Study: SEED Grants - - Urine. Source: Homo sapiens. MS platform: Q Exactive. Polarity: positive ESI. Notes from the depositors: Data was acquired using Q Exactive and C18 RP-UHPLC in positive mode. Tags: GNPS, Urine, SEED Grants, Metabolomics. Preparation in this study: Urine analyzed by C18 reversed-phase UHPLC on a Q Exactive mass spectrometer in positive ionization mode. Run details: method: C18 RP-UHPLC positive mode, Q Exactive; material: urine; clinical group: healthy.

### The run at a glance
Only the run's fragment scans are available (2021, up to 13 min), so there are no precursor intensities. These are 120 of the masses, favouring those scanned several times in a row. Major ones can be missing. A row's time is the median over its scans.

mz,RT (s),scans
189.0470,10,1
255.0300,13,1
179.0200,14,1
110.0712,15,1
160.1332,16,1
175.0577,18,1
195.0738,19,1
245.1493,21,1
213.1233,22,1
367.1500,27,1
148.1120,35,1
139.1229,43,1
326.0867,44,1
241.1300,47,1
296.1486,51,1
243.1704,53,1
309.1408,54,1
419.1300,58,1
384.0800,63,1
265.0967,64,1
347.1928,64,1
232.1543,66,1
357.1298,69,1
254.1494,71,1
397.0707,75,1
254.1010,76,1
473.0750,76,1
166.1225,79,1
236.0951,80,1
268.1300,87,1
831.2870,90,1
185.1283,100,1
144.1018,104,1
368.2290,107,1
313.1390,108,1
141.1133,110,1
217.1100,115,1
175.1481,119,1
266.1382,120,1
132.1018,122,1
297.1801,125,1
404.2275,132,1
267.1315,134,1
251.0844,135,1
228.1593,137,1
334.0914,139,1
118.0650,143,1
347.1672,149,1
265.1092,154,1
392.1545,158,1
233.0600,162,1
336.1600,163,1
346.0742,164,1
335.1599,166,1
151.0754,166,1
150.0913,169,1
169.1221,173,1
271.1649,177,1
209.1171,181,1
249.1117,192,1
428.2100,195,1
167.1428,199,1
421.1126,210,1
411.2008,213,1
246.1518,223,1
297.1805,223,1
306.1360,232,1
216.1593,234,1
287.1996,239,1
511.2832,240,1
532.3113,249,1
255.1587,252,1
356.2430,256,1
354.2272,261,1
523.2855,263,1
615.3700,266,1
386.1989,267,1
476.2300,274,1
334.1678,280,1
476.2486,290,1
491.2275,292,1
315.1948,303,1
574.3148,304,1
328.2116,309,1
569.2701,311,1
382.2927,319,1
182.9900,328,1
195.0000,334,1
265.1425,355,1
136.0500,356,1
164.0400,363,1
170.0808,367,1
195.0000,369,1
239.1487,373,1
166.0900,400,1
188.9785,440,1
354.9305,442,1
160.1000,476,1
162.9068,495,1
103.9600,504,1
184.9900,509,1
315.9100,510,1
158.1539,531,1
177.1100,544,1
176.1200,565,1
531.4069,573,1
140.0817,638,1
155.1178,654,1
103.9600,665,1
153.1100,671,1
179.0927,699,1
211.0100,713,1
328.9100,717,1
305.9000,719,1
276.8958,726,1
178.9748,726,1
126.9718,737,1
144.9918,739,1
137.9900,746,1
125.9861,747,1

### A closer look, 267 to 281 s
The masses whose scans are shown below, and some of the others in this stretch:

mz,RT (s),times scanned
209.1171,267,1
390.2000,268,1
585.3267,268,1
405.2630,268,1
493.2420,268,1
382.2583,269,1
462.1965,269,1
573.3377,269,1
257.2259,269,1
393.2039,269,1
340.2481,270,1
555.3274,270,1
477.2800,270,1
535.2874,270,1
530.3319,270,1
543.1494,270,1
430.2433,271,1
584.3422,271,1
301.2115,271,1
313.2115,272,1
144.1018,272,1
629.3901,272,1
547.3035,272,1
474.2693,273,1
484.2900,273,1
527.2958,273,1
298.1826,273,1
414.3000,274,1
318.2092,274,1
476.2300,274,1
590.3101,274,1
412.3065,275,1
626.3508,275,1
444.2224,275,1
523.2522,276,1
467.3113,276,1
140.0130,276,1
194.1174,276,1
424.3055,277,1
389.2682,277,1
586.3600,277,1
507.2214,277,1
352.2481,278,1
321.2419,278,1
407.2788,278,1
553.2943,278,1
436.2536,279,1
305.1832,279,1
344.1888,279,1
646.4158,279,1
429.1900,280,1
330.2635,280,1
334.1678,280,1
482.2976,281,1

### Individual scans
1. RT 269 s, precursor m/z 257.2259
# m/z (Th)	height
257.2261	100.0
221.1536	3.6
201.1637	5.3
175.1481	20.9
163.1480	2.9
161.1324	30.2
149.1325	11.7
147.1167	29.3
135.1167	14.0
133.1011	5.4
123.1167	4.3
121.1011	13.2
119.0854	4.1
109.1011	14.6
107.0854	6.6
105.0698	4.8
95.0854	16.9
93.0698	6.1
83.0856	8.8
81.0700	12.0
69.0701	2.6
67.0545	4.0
Fragment formulas: 175.1481 C13H19+, 161.1324 C12H17+, 147.1167 C11H15+, 95.0854 C7H11+. Composition C19H29+; not identified further. (p = 1.00) Class: Steroids and steroid derivatives.

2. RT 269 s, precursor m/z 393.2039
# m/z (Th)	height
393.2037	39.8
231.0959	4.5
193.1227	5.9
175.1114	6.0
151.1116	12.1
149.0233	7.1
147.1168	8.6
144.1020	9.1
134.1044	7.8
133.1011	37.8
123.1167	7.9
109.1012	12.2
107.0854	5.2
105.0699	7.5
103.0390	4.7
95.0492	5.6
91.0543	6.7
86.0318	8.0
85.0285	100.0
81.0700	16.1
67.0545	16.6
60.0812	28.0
Small ions: 133.1011 C10H13+, 85.0285 C4H5O2+, 81.0700 C6H9+, 67.0545 C5H7+, 60.0812 C3H10N+. Possible markers: 85.0285 (the acylcarnitine marker). Ranked ion formulas (unconfirmed): C17H33N2O6S+ 0.09.

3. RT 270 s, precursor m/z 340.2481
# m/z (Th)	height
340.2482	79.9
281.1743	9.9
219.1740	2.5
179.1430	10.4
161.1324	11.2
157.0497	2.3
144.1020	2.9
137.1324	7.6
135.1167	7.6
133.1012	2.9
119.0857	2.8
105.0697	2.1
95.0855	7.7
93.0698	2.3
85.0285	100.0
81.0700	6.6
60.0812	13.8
Assigned product ions: 179.1430 C12H19O+, 161.1324 C12H17+, 85.0285 C4H5O2+, 60.0812 C3H10N+. acylcarnitine; CAR 12:2; C19H33NO4; [M+H]+.

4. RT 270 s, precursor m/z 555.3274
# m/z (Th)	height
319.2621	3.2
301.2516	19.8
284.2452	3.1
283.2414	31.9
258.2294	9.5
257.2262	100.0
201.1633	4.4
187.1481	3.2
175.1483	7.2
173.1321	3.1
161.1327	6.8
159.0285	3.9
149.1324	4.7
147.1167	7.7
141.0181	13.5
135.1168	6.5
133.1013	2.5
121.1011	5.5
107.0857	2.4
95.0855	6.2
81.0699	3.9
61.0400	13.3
Ranked ion formulas (unconfirmed): C28H47N2O9+ 0.54. Assuming C28H47N2O9+: assigned ions: 301.2516 C21H33O+, 283.2414 C21H31+, 257.2262 C19H29+, 175.1483 C13H19+, 147.1167 C11H15+, 141.0181 C6H5O4+.

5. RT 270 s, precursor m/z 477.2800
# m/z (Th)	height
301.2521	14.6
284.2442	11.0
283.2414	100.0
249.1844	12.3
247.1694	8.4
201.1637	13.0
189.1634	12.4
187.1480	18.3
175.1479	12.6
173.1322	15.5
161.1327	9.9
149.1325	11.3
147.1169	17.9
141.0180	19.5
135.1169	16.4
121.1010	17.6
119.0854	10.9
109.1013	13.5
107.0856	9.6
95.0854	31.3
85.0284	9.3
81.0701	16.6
Ranked ion formulas (unconfirmed): C22H41N2O9+ 0.62; C34H37O2+ 0.11. Assuming C22H41N2O9+: assigned product ions: 283.2414 C21H31+, 187.1480 C14H19+, 147.1169 C11H15+, 141.0180 C6H5O4+, 121.1010 C9H13+, 95.0854 C7H11+.

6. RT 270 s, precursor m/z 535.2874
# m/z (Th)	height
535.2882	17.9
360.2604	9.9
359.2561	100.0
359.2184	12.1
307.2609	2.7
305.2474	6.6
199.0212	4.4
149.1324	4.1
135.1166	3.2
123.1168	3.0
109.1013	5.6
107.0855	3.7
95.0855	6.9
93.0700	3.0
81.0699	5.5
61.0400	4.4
Likely formula C27H44O9 ([M+Na]+, ion C27H44NaO9+). (p = 0.95)

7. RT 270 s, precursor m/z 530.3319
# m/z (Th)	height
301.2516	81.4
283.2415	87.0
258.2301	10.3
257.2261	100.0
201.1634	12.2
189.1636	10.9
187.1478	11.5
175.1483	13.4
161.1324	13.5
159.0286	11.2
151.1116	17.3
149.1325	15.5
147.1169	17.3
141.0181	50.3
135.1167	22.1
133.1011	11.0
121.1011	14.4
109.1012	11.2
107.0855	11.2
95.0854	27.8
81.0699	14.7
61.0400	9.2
Appears at about the same time as scan 6, and together they fit one molecule, C27H44O9, as [M+Na]+ there and [M+NH4]+ here. That would make the ion C27H48NO9+.
Ranked candidates for C27H44O9 [M+NH4]+: Pregnanetriol 3a-O-b-glucuronide, CC(O)C1(O)CCC2C3CCC4CC(OC5OC(C(=O)O)C(O)C(O)C5O)CCC4(C)C3CCC21C, p=0.14; CC12CCC(O)CC1CCC1C2CCC2(C)C(C(CO)OC3OC(C(=O)O)C(O)C(O)C3O)CCC12, p=0.04; other, p=0.82

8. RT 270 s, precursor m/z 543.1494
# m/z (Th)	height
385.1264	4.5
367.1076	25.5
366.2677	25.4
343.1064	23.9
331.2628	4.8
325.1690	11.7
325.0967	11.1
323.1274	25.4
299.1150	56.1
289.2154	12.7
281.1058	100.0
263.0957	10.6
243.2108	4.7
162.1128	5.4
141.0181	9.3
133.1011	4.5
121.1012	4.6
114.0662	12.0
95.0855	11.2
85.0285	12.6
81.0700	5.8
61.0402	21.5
Small ions: 162.1128 C7H16NO3+, 114.0662 C4H8N3O+, 95.0855 C7H11+, 85.0285 C4H5O2+, 81.0700 C6H9+.

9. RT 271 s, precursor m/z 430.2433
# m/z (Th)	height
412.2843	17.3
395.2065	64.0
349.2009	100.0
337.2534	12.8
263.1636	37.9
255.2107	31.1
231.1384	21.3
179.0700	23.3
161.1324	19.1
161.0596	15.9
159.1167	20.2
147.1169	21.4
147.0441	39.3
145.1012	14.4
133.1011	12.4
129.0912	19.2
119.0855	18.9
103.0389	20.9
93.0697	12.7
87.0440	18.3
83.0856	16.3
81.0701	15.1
Losses from the precursor: H2O + NH3 to 395.2065. Likely formula C21H32O8 ([M+NH4]+, ion C21H36NO8+). (p = 0.74)

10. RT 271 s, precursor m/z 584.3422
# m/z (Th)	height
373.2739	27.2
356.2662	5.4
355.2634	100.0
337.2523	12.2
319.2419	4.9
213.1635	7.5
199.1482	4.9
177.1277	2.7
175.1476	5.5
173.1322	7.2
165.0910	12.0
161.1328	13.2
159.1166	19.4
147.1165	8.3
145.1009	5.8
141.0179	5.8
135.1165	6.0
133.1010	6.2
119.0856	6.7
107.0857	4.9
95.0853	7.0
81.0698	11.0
Fragments: 373.2739 C24H37O3+, 355.2634 C24H35O2+, 159.1166 C12H15+. Likely formula C30H46O10 ([M+NH4]+, ion C30H50NO10+). (p = 0.94) Class: Steroids and steroid derivatives.

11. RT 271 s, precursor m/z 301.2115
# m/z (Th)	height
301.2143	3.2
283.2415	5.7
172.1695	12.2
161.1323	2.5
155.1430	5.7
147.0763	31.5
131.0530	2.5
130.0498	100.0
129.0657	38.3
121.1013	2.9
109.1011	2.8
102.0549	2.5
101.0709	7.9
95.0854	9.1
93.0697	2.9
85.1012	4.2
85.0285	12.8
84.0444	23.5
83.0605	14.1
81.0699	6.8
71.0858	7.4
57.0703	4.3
[M+H]+ of Gln-C10:0 (C15H28N2O4); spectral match. CCCCCCCCCC(=O)NC(CCC(N)=O)C(=O)O Stereochemistry is not determined.

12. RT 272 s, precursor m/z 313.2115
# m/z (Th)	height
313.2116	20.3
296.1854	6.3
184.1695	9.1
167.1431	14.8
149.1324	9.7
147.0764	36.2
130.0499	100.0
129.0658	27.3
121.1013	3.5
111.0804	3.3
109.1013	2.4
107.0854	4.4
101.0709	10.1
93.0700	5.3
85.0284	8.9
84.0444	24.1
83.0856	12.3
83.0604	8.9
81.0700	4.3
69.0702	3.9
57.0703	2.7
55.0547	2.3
Peaks explained: 147.0764 C5H11N2O3+, 130.0499 C5H8NO3+, 129.0658 C5H9N2O2+. Composition C16H29N2O4+; not identified further. (p = 1.00) Class: Carboxylic acids and derivatives.

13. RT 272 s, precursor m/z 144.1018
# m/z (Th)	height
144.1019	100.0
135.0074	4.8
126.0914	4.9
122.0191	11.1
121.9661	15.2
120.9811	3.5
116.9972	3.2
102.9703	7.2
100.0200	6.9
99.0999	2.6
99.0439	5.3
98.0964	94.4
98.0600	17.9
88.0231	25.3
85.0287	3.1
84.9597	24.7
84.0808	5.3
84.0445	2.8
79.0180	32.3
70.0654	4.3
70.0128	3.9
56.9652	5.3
Fragment formulas: 98.0964 C6H12N+, 79.0180 C5H3O+. Composition C7H14NO2+; not identified further. (p = 1.00)

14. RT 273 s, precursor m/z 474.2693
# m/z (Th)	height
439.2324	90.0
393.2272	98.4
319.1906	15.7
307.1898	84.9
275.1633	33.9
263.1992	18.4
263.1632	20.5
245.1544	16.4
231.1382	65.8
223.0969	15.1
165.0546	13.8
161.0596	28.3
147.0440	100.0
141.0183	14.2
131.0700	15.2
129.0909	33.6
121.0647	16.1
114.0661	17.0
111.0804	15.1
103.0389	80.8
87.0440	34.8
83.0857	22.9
Losses from the precursor: H2O + NH3 to 439.2324. Peaks explained: 439.2324 C23H35O8+, 393.2272 C22H33O6+, 147.0440 C9H7O2+. Likely formula C23H36O9 ([M+NH4]+, ion C23H40NO9+). (p = 0.87)

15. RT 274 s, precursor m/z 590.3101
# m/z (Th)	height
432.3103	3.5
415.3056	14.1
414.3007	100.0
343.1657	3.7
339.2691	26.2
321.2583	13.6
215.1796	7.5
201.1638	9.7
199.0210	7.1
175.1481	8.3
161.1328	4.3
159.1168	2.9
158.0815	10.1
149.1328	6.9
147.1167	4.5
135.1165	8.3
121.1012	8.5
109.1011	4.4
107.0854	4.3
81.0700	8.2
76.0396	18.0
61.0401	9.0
Small ions: 158.0815 C7H12NO3+, 135.1165 C10H15+, 121.1012 C9H13+, 81.0700 C6H9+, 76.0396 C2H6NO2+. Ranked ion formulas (unconfirmed): C27H48N3O9S+ 0.25.

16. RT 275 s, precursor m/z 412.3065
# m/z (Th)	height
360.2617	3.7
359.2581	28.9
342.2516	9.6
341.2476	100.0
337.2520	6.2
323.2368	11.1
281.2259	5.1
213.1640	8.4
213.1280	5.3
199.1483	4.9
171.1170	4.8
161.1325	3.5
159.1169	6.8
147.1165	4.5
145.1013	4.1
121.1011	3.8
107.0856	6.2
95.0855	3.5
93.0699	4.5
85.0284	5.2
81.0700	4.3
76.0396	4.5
Fragment formulas: 359.2581 C23H35O3+, 341.2476 C23H33O2+, 323.2368 C23H31O+. Tentatively Norcholic acid, CC(CC(=O)O)C1CCC2C3C(O)CC4CC(O)CCC4(C)C3CC(O)C12C (C23H38O5, [M+NH4]+). (p = 0.53). Class: Steroids and steroid derivatives.
Ranked candidates for C23H38O5 [M+NH4]+: Norcholic acid, CC(CC(=O)O)C1CCC2C3C(O)CC4CC(O)CCC4(C)C3CC(O)C12C, p=0.53; CC(CCC(=O)O)C1CCC2C1C(O)CC1C2C(O)CC2CC(O)CCC21C, p=0.08; CC(CCC(=O)O)C1CCC2C3C(O)CC4CC(O)CCC4C3CC(O)C12C, p=0.05; Noravicholic acid, CC(CC(=O)O)C1C(O)CC2C3C(O)CC4CC(O)CCC4(C)C3CCC21C, p=0.04; CC(CCC(=O)O)C1C(O)CC2C1CCC1C2C(O)CC2CC(O)CCC21C, p=0.04; other, p=0.26

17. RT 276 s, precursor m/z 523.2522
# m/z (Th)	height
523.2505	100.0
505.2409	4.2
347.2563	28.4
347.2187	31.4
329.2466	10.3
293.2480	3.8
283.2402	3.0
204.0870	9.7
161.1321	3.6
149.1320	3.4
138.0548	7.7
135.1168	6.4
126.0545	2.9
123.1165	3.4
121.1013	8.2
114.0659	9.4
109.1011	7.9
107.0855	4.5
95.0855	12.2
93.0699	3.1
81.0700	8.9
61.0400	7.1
Losses from the precursor: H2O to 505.2409, C6H8O6 to 347.2187. Small ions: 121.1013 C9H13+, 114.0659 C4H8N3O+, 109.1011 C8H13+, 95.0855 C7H11+, 81.0700 C6H9+.

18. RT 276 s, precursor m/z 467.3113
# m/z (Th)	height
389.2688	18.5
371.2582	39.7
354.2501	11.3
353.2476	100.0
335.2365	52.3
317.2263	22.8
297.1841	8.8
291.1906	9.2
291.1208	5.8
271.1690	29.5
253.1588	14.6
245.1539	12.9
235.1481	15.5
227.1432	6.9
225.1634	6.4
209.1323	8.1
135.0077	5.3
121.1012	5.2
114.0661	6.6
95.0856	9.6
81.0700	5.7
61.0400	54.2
Small ions: 121.1012 C9H13+, 114.0661 C4H8N3O+, 95.0856 C7H11+, 81.0700 C6H9+. Ranked ion formulas (unconfirmed): C25H43N2O6+ 0.45.

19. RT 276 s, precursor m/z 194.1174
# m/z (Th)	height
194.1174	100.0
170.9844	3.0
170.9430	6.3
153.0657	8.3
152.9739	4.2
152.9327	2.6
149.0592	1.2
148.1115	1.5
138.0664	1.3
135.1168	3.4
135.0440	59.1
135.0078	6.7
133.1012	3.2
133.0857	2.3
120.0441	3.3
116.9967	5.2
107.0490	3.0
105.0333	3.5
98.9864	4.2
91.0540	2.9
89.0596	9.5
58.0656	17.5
Losses from the precursor: C3H9N to 135.0440. Likely formula C11H15NO2 ([M+H]+, ion C11H16NO2+). (p = 0.82)

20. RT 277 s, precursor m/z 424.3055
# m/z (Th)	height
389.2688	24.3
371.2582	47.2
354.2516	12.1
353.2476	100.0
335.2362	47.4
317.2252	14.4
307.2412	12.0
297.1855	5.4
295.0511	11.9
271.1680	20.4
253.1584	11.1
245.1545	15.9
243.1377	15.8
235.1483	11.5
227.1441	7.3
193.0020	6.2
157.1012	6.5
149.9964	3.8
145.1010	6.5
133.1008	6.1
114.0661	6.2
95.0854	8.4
Losses from the precursor: H2O + NH3 to 389.2688. Assigned ions: 389.2688 C24H37O4+, 371.2582 C24H35O3+, 353.2476 C24H33O2+, 335.2362 C24H31O+, 307.2412 C23H31+, 95.0854 C7H11+. Tentatively 7-Ketodeoxycholic acid, CC(CCC(=O)O)C1CCC2C3C(=O)CC4CC(O)CCC4(C)C3CC(O)C12C (C24H38O5, [M+NH4]+). (p = 0.65). Class: Steroids and steroid derivatives.
Ranked candidates for C24H38O5 [M+NH4]+: 7-Ketodeoxycholic acid, CC(CCC(=O)O)C1CCC2C3C(=O)CC4CC(O)CCC4(C)C3CC(O)C12C, p=0.65; other, p=0.35

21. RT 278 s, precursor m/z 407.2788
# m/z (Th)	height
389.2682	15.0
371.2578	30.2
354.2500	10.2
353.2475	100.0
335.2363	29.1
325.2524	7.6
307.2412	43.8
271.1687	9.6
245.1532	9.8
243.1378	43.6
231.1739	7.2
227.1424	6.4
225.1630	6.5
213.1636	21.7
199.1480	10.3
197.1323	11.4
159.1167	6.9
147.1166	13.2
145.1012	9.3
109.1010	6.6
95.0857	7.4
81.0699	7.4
Comes out with scan 20, and the two masses fit one molecule, C24H38O5, as [M+NH4]+ there and [M+H]+ here. From this scan alone: The precursor loses H2O (water) to 389.2682, H4O2 (two waters) to 371.2578. [M+H]+, C24H38O5, CC(CCC(=O)O)C1CCC2C3C(O)CC4CC(O)CCC4(C)C3CC(=O)C12C, 3-alpha-7-beta-12-keto [level 2] Isomers are not excluded.

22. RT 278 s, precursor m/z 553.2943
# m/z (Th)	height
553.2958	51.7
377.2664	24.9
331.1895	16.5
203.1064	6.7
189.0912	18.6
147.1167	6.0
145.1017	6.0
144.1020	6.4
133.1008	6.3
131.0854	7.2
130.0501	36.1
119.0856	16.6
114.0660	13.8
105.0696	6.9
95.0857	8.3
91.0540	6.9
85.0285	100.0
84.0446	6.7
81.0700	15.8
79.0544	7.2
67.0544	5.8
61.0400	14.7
Small ions: 130.0501 C5H8NO3+, 119.0856 C9H11+, 114.0660 C4H8N3O+, 85.0285 C4H5O2+, 81.0700 C6H9+. Ranked ion formulas (unconfirmed): C28H45N2O7S+ 0.16.

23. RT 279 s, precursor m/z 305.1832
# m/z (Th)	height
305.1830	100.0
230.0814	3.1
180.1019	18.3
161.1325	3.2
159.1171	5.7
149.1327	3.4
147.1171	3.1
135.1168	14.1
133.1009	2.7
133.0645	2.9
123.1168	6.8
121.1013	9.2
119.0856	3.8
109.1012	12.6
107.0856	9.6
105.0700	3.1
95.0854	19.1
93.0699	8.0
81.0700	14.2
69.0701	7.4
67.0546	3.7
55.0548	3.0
Best ion formula, uncertain: C15H26N2NaO3+. This ion alone may not settle the call. (p = 0.55)

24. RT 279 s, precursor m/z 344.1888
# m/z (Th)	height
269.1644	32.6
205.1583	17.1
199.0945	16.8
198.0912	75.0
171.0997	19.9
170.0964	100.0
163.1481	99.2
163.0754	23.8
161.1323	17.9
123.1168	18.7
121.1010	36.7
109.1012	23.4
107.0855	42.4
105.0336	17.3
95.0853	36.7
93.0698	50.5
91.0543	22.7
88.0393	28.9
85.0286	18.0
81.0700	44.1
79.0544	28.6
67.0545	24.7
Assigned ions: 170.0964 C12H12N+, 163.1481 C12H19+, 93.0698 C7H9+. Best ion formula, uncertain: C17H30NO4S+. (p = 0.88)

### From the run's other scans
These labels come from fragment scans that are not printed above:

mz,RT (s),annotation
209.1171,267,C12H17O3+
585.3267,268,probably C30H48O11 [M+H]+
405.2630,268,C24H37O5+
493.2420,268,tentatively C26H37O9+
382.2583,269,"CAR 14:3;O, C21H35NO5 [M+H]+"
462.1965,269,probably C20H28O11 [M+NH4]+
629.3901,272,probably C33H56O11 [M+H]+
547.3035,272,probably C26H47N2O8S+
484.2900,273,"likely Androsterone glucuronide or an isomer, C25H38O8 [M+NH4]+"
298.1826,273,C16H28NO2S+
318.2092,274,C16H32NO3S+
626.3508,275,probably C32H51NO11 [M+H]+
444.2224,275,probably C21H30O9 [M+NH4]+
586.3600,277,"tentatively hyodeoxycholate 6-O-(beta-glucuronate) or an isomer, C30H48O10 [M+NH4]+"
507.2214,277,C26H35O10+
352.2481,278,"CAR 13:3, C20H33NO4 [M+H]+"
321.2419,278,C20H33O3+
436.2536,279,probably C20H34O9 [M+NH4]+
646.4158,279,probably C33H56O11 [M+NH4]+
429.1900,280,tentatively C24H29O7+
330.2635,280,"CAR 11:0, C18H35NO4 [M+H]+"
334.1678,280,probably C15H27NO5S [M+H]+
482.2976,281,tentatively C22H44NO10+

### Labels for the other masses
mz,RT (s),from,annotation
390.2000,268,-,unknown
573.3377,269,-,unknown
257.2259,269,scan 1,C19H29+
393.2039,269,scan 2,unknown
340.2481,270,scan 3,"CAR 12:2, C19H33NO4 [M+H]+"
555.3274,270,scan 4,unknown
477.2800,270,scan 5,unknown
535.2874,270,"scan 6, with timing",probably [M+Na]+ of the molecule that gives 530.3319 (C27H44O9)
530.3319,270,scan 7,probably C27H44O9 [M+NH4]+
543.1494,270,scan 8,unknown
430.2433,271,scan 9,probably C21H32O8 [M+NH4]+
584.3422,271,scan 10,probably C30H46O10 [M+NH4]+
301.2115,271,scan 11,"putatively Gln-C10:0, C15H28N2O4 [M+H]+"
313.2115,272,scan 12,C16H29N2O4+
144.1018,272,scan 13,C7H14NO2+
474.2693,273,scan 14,probably C23H36O9 [M+NH4]+
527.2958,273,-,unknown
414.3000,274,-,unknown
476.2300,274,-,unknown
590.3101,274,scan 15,unknown
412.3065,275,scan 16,"tentatively Norcholic acid, C23H38O5 [M+NH4]+"
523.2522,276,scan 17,unknown
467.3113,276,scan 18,unknown
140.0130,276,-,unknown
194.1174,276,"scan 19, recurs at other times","probably C11H15NO2 [M+H]+ (perhaps background, or a peak's tail)"
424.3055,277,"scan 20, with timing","tentatively 7-Ketodeoxycholic acid, C24H38O5 [M+NH4]+, though it may just be [M+NH4]+ of the molecule that gives 407.2788 (putatively 3-alpha-7-beta-12-keto)"
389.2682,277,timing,probably [M+H-H2O]+ of the molecule that gives 407.2788 (putatively 3-alpha-7-beta-12-keto)
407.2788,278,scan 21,"putatively 3-alpha-7-beta-12-keto, C24H38O5 [M+H]+"
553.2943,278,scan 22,unknown
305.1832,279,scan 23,tentatively C15H26N2NaO3+
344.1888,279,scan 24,tentatively C17H30NO4S+

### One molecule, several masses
- At 270 s, 2 masses probably come from one molecule, C27H44O9: 530.3319 [M+NH4]+ and 535.2874 [M+Na]+.
- At 278 s, 2 masses probably come from one molecule, putatively 3-alpha-7-beta-12-keto (C24H38O5): 407.2788 [M+H]+ and 389.2682 [M+H-H2O]+.